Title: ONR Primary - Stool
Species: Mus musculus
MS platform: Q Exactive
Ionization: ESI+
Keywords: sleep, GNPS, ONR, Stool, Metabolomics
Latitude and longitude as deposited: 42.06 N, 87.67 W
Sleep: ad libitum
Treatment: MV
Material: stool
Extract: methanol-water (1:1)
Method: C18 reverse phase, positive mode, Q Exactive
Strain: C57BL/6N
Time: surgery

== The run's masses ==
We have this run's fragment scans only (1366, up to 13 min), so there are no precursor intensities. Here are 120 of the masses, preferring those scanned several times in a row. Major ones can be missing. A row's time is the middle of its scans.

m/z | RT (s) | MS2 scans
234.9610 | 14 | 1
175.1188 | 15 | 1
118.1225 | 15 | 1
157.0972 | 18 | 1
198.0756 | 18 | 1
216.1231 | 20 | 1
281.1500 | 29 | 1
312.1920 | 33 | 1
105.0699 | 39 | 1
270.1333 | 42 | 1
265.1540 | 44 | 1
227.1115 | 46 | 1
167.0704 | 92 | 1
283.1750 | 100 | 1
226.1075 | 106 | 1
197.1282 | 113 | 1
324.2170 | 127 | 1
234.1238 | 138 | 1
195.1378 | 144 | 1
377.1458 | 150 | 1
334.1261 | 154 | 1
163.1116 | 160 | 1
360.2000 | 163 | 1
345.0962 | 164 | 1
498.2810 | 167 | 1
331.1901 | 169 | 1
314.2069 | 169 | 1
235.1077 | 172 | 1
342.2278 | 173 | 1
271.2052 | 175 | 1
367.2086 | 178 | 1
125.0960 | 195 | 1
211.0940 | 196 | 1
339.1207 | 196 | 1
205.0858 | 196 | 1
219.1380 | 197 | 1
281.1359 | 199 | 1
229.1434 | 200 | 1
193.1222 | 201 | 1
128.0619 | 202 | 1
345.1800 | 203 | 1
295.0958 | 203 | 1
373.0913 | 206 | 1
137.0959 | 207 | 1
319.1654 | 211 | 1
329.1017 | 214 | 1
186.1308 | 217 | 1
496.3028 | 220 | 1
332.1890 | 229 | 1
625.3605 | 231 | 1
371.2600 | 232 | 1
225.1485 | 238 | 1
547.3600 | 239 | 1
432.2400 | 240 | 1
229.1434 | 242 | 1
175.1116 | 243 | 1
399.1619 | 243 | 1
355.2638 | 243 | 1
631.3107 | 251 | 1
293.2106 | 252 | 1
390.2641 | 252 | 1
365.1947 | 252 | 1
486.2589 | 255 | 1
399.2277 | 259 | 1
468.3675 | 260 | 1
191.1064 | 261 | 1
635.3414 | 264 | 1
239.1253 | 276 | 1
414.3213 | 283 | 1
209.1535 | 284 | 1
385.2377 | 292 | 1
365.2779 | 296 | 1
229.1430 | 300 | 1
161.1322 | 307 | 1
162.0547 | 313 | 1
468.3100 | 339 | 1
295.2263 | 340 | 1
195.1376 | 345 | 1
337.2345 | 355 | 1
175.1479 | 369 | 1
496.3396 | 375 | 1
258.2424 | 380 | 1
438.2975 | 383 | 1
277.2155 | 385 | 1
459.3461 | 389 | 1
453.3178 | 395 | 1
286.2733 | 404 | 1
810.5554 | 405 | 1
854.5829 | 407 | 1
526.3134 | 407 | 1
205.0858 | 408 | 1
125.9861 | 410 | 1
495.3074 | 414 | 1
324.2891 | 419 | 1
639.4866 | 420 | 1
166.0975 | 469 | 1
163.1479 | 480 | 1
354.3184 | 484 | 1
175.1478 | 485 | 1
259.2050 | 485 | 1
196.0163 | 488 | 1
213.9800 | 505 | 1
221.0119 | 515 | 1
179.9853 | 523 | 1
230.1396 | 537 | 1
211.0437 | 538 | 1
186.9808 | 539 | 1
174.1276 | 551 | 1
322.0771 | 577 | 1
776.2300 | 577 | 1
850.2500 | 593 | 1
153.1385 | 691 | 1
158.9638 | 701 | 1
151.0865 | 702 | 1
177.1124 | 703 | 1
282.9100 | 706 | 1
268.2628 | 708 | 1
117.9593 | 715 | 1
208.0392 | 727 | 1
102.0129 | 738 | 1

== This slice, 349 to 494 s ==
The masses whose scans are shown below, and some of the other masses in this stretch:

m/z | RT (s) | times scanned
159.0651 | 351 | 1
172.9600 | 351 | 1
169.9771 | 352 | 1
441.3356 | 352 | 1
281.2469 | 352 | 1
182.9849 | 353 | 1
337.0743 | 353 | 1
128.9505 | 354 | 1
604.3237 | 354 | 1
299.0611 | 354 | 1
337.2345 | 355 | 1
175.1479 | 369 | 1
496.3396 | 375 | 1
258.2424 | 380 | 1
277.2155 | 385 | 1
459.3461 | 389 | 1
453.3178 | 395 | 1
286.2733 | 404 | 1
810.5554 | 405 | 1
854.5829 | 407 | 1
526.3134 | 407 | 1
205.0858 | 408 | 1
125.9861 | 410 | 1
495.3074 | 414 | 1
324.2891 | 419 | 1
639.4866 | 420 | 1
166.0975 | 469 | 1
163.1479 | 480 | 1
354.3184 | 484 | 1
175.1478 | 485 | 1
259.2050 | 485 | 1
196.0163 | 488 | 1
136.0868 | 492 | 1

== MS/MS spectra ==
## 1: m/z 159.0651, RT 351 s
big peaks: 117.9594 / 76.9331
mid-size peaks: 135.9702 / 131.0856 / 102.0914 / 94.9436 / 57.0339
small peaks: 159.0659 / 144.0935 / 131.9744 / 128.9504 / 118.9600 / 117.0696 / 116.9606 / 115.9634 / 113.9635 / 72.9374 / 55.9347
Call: Reads as inorganic or metal-containing ion. This scan alone may not settle the call.

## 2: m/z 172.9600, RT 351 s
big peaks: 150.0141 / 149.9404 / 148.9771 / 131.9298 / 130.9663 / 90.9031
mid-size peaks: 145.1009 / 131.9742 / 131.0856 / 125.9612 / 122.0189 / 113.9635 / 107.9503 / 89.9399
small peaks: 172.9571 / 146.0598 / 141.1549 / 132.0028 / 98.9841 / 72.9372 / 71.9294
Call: Reads as inorganic or metal-containing ion.

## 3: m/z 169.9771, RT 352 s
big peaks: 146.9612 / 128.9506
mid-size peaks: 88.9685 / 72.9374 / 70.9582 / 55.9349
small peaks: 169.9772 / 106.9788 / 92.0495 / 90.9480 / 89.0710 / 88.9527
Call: Reads as inorganic or metal-containing ion.

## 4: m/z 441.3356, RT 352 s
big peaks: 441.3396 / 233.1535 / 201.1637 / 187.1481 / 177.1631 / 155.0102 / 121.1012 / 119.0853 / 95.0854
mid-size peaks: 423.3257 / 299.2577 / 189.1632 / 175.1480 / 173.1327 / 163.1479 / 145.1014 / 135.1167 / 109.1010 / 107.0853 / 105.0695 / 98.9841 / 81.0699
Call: Neutral losses: H2O to 423.3257. Composition C29H45O3+; not identified further. This scan alone may not settle the call.
Structure candidates for C29H44O3 [M+H]+, most likely first:
0.11 Akebonic Acid, C=C1CCC2(C(=O)O)CCC3(C)C(=CCC4C5(C)CCC(O)C(C)(C)C5CCC43C)C2C1
0.89 not listed

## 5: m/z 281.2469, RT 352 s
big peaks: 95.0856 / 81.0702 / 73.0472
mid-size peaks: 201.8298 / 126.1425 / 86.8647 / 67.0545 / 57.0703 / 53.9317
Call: Likely formula C18H32O2 ([M+H]+, ion C18H33O2+).

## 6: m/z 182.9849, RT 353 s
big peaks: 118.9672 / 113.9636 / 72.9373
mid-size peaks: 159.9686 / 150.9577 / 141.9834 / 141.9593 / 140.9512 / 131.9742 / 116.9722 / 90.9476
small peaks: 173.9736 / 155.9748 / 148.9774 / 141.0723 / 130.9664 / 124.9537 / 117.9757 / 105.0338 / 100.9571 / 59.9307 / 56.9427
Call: Reads as inorganic or metal-containing ion.

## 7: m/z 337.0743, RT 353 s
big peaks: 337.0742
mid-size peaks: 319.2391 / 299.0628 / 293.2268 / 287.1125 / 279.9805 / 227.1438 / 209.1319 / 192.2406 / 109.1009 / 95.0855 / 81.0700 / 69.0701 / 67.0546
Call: Fragments with one fitting formula: 109.1009 C8H13+, 95.0855 C7H11+, 81.0700 C6H9+, 69.0701 C5H9+, 67.0546 C5H7+. No formula scored well. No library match.

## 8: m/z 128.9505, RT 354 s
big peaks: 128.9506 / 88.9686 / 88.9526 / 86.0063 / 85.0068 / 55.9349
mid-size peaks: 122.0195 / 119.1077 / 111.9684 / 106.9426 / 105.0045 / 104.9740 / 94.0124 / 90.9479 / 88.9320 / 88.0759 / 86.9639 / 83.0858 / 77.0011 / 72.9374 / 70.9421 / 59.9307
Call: Reads as inorganic or metal-containing ion.

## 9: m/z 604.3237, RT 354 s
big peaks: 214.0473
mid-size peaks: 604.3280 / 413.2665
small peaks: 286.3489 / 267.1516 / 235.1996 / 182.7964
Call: Likely formula C34H47NO7 ([M+Na]+, ion C34H47NNaO7+). This scan alone may not settle the call.
Structure candidates for C34H47NO7 [M+Na]+, most likely first:
0.14 CC(CCC(=O)O)C1CCC2C3C(O)CC4CC(OC(=O)CC5C(=O)Nc6ccccc65)CCC4(C)C3CC(O)C12C (in silico)
0.86 not listed

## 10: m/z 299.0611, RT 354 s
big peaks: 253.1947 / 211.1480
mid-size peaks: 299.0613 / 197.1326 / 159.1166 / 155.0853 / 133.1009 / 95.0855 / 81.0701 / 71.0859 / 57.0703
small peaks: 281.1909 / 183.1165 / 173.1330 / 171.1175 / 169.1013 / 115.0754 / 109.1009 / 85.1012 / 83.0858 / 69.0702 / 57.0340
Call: Reads as metal adduct ion. This scan alone may not settle the call.

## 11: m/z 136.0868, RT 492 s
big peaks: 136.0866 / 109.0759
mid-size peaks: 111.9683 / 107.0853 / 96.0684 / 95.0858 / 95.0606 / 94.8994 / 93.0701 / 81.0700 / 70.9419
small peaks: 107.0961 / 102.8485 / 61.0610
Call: Neutral losses: HCN to 109.0759. Composition C7H10N3+; not identified further. This scan alone may not settle the call.

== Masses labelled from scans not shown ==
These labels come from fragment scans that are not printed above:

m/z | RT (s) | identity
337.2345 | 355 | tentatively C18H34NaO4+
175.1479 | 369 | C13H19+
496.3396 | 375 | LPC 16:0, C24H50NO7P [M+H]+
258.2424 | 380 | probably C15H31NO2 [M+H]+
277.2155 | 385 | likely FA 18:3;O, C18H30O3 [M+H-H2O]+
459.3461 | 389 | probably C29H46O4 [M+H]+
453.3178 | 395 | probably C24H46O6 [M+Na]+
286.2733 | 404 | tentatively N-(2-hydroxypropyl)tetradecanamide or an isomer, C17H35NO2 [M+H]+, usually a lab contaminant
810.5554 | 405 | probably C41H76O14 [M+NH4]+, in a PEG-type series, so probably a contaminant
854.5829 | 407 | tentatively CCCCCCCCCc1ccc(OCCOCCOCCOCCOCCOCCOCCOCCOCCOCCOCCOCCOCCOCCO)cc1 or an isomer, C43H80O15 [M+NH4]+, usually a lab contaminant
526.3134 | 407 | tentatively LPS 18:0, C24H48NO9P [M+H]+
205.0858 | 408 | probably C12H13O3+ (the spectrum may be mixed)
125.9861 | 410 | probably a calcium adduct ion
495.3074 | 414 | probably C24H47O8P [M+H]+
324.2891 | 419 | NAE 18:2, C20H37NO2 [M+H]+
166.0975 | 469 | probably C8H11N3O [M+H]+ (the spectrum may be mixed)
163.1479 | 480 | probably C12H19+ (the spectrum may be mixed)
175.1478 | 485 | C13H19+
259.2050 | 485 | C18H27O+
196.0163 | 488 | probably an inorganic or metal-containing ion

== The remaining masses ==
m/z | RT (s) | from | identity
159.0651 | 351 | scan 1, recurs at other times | probably an inorganic or metal-containing ion (perhaps background, or a peak's tail)
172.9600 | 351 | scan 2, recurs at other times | probably an inorganic or metal-containing ion (perhaps background, or a peak's tail)
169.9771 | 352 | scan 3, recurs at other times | probably an inorganic or metal-containing ion (perhaps background, or a peak's tail)
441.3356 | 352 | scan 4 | probably C29H45O3+
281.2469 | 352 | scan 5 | probably C18H32O2 [M+H]+
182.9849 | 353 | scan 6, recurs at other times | probably an inorganic or metal-containing ion (perhaps background, or a peak's tail)
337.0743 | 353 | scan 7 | unlabelled
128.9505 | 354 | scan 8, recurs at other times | probably an inorganic or metal-containing ion (perhaps background, or a peak's tail)
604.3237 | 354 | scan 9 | probably C34H47NO7 [M+Na]+
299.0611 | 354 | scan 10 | probably a metal adduct ion
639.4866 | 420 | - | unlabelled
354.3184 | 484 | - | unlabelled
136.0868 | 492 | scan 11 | probably C7H10N3+